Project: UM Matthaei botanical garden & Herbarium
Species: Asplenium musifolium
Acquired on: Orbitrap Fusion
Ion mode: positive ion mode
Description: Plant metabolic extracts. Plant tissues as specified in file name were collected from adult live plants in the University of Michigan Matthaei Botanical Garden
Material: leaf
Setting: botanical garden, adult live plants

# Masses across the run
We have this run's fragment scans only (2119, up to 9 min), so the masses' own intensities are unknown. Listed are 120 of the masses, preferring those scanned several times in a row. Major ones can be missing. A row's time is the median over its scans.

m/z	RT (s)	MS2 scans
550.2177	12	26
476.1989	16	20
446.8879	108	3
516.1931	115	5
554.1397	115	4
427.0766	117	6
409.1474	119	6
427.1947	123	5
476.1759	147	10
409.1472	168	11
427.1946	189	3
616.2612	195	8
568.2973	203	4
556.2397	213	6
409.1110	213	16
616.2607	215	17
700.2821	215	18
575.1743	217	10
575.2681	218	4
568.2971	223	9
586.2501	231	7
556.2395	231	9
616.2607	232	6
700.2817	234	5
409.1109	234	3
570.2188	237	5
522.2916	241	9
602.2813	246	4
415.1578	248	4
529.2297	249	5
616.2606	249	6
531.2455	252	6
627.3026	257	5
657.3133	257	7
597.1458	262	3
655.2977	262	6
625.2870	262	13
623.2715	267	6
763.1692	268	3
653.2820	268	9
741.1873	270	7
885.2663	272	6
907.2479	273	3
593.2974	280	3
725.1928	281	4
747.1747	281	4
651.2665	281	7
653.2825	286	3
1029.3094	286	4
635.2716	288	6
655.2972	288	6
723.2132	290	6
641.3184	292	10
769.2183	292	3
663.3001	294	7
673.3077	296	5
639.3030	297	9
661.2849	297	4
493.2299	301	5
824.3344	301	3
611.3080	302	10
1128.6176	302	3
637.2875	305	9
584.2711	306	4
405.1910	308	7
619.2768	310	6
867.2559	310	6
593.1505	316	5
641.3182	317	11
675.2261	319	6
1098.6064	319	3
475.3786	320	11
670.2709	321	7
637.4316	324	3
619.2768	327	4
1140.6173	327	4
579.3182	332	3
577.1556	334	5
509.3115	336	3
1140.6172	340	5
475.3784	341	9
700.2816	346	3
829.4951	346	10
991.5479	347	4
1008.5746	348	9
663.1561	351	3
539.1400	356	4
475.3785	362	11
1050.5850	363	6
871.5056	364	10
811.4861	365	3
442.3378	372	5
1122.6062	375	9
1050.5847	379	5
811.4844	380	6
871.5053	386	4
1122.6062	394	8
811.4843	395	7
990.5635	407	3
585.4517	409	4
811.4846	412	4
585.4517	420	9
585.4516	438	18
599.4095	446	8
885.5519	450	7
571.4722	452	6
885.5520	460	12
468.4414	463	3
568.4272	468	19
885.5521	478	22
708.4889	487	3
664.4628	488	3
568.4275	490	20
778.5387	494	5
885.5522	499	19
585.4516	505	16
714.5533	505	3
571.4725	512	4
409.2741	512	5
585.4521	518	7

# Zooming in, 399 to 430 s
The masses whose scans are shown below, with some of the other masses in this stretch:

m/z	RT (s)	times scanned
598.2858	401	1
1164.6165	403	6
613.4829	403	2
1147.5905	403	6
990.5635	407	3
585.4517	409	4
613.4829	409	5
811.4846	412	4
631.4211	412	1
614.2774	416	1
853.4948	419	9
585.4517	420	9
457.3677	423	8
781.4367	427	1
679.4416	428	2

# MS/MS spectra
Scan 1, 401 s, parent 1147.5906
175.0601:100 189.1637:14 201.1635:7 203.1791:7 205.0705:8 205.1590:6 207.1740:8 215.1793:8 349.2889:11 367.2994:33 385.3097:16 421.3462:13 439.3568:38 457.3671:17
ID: C56H91O24+; most likely C56H90O24 as [M+H]+. No structure assigned. Class: Prenol lipids.

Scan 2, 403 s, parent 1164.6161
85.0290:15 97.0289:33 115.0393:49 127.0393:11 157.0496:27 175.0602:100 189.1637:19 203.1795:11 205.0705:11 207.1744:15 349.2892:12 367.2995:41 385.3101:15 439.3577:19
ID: C56H94NO24+; most likely C56H90O24 as [M+NH4]+. No structure assigned.

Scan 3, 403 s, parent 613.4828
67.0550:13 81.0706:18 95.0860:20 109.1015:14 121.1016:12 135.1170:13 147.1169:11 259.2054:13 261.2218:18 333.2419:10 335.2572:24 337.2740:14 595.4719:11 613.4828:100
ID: Precursor loses H2O to 595.4719. Fragments: 337.2740 C21H37O3+, 261.2218 C18H29O+, 109.1015 C8H13+, 95.0860 C7H11+, 81.0706 C6H9+, 67.0550 C5H7+. Composition C39H65O5+; not identified further. Class: Glycerolipids.

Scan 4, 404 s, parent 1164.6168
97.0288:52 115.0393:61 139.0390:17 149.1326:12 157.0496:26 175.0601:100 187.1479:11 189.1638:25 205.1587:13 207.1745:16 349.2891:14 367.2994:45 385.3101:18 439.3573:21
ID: Fragments: 367.2994 C26H39O+, 189.1638 C14H21+, 175.0601 C7H11O5+, 157.0496 C7H9O4+, 115.0393 C5H7O3+, 97.0288 C5H5O2+. C56H94NO24+; most likely C56H90O24 as [M+NH4]+. No structure assigned.

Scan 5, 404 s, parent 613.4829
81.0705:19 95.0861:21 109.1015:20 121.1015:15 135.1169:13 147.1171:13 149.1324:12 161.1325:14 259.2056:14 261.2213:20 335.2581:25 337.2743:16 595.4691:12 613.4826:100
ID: Composition C39H65O5+; not identified further. Class: Glycerolipids.

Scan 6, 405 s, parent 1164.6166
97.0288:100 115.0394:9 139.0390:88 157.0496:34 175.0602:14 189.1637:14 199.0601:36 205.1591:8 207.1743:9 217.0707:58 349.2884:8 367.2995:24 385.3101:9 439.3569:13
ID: Assigned product ions: 217.0707 C9H13O6+, 139.0390 C7H7O3+, 97.0288 C5H5O2+. C56H94NO24+; most likely C56H90O24 as [M+NH4]+. No structure assigned.

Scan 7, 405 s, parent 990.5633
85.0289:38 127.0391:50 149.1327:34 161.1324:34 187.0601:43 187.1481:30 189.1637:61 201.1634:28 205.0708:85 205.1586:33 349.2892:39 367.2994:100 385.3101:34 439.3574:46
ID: Assigned ions: 367.2994 C26H39O+, 205.0708 C8H13O6+, 189.1637 C14H21+. C49H84NO19+; most likely C49H80O19 as [M+NH4]+. No structure assigned. Class: Steroids and steroid derivatives.

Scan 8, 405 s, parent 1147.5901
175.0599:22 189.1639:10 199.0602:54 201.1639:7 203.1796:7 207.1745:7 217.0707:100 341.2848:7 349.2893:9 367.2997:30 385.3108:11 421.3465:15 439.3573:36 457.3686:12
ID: C56H91O24+; most likely C56H90O24 as [M+H]+. No structure assigned.

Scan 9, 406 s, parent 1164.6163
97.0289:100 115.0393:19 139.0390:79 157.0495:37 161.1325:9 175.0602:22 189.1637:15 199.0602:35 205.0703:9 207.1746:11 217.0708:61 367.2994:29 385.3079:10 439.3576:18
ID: Peaks explained: 367.2994 C26H39O+, 217.0708 C9H13O6+, 199.0602 C9H11O5+, 157.0495 C7H9O4+, 139.0390 C7H7O3+, 97.0289 C5H5O2+. C56H94NO24+; most likely C56H90O24 as [M+NH4]+. No structure assigned.

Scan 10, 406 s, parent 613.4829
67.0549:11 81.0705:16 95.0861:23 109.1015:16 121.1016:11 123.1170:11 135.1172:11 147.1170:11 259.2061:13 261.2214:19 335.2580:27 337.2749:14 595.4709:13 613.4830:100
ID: Composition C39H65O5+; not identified further. Class: Glycerolipids.

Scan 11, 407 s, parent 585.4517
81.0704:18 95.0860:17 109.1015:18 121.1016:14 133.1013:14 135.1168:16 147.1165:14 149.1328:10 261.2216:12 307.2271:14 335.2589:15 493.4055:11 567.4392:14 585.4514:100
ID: Ion formula probably C37H61O5+.

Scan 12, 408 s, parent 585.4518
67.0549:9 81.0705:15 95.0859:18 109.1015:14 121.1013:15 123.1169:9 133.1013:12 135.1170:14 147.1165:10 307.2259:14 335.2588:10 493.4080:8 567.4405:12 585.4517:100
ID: Precursor loses H2O to 567.4405. Ion formula probably C37H61O5+.

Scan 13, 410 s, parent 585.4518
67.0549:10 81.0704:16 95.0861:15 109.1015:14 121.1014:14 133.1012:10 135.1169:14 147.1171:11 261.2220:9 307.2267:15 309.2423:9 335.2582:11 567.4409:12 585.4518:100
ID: Precursor loses H2O to 567.4409. Assigned product ions: 307.2267 C19H31O3+, 95.0861 C7H11+, 81.0704 C6H9+. Ion formula probably C37H61O5+.

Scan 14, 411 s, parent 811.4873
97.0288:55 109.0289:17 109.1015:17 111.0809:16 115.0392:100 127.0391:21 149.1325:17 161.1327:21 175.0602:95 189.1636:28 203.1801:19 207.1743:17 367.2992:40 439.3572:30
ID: Assigned ions: 439.3572 C30H47O2+, 367.2992 C26H39O+, 189.1636 C14H21+, 175.0602 C7H11O5+, 115.0392 C5H7O3+, 97.0288 C5H5O2+. C43H71O14+; most likely C43H70O14 as [M+H]+. No structure assigned.

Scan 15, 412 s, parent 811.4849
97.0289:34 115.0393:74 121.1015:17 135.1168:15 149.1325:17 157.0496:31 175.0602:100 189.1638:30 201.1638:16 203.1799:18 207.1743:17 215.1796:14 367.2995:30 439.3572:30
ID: Assigned ions: 439.3572 C30H47O2+, 367.2995 C26H39O+, 175.0602 C7H11O5+, 157.0496 C7H9O4+, 115.0393 C5H7O3+, 97.0289 C5H5O2+. C43H71O14+; most likely C43H70O14 as [M+H]+. No structure assigned.

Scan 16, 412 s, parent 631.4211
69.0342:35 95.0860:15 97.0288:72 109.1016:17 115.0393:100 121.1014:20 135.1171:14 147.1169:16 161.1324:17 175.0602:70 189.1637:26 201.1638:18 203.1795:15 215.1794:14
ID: C37H59O8+; most likely C37H58O8 as [M+H]+. No structure assigned.

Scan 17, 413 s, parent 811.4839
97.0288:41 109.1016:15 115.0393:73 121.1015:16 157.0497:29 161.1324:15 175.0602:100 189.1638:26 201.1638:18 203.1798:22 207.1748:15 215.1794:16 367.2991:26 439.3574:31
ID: Fragments: 439.3574 C30H47O2+, 175.0602 C7H11O5+, 115.0393 C5H7O3+, 97.0288 C5H5O2+. C43H71O14+; most likely C43H70O14 as [M+H]+. No structure assigned.

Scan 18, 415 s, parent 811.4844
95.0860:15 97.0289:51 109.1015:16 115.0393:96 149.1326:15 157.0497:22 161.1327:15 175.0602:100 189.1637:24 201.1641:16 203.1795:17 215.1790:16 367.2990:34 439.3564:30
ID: Fragment formulas: 175.0602 C7H11O5+, 115.0393 C5H7O3+, 97.0289 C5H5O2+. C43H71O14+; most likely C43H70O14 as [M+H]+. No structure assigned.

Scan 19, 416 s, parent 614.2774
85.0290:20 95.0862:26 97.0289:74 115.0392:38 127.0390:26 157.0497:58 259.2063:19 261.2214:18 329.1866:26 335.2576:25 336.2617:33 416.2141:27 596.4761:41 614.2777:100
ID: Low-mass fragments fit 157.0497 C7H9O4+, 127.0390 C6H7O3+, 115.0392 C5H7O3+, 97.0289 C5H5O2+. Formula: undetermined. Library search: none.

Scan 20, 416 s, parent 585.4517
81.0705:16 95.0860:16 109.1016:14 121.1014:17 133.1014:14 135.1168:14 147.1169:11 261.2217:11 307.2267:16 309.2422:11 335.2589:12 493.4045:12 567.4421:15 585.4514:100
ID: Precursor loses H2O to 567.4421. Ion formula probably C37H61O5+.

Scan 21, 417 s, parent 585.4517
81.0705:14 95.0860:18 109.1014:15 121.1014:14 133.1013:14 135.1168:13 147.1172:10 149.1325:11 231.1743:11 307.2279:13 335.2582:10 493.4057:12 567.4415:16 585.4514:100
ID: Precursor loses H2O to 567.4415. Peaks explained: 567.4415 C37H59O4+, 133.1013 C10H13+, 121.1014 C9H13+, 109.1014 C8H13+, 95.0860 C7H11+, 81.0705 C6H9+. Ion formula probably C37H61O5+.

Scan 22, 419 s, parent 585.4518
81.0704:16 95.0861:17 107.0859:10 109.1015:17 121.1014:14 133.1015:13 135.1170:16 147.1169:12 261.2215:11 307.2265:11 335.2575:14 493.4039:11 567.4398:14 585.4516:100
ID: Fragments: 109.1015 C8H13+, 95.0861 C7H11+. Ion formula probably C37H61O5+.

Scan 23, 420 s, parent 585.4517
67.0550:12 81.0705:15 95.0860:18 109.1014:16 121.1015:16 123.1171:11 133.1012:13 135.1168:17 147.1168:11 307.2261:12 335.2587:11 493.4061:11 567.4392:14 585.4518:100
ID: Assigned ions: 135.1168 C10H15+, 95.0860 C7H11+. Ion formula probably C37H61O5+.

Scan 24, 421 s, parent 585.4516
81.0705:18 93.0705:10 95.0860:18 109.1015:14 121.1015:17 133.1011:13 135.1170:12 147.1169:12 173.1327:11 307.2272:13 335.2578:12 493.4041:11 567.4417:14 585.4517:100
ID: Precursor loses H2O to 567.4417. Fragment formulas: 121.1015 C9H13+, 95.0860 C7H11+, 81.0705 C6H9+. Ion formula probably C37H61O5+.

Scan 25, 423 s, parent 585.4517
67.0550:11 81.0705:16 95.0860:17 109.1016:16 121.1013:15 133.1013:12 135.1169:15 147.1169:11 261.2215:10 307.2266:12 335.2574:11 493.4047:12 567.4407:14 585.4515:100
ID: Precursor loses H2O to 567.4407. Ion formula probably C37H61O5+.

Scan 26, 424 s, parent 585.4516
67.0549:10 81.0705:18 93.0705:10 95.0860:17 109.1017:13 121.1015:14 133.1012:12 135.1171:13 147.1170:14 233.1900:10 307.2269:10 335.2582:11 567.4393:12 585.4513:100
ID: Ion formula probably C37H61O5+.

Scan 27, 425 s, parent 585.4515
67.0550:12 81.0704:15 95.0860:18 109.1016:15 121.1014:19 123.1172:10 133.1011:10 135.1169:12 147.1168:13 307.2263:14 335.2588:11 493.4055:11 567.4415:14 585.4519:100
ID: Precursor loses H2O to 567.4415. Ion formula probably C37H61O5+.

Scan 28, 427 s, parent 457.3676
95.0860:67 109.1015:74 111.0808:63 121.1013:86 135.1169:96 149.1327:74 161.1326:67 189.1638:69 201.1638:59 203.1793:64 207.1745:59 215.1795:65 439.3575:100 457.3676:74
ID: Composition C30H49O3+; not identified further.

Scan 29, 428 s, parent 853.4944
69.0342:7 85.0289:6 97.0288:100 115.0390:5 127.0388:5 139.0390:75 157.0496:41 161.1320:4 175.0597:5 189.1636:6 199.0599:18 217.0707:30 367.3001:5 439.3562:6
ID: Composition C45H73O15+; not identified further. Class: Steroids and steroid derivatives.

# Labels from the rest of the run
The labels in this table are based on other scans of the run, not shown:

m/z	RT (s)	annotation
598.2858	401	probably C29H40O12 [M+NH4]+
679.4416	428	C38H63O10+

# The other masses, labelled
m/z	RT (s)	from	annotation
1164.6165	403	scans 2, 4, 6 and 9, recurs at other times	probably C56H90O24 [M+NH4]+ (perhaps background, or a peak's tail)
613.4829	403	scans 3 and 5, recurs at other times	C39H65O5+ (perhaps background, or a peak's tail)
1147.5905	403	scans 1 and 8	probably C56H90O24 [M+H]+
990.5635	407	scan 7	probably C49H80O19 [M+NH4]+
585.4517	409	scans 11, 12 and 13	tentatively C37H61O5+
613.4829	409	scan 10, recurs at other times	C39H65O5+ (perhaps background, or a peak's tail)
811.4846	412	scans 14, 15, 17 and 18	probably C43H70O14 [M+H]+
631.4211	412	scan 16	probably C37H58O8 [M+H]+
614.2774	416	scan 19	unassigned
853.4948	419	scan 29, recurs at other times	C45H73O15+ (perhaps background, or a peak's tail)
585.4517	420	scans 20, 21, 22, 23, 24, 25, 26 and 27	tentatively C37H61O5+
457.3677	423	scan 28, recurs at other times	C30H49O3+ (perhaps background, or a peak's tail)
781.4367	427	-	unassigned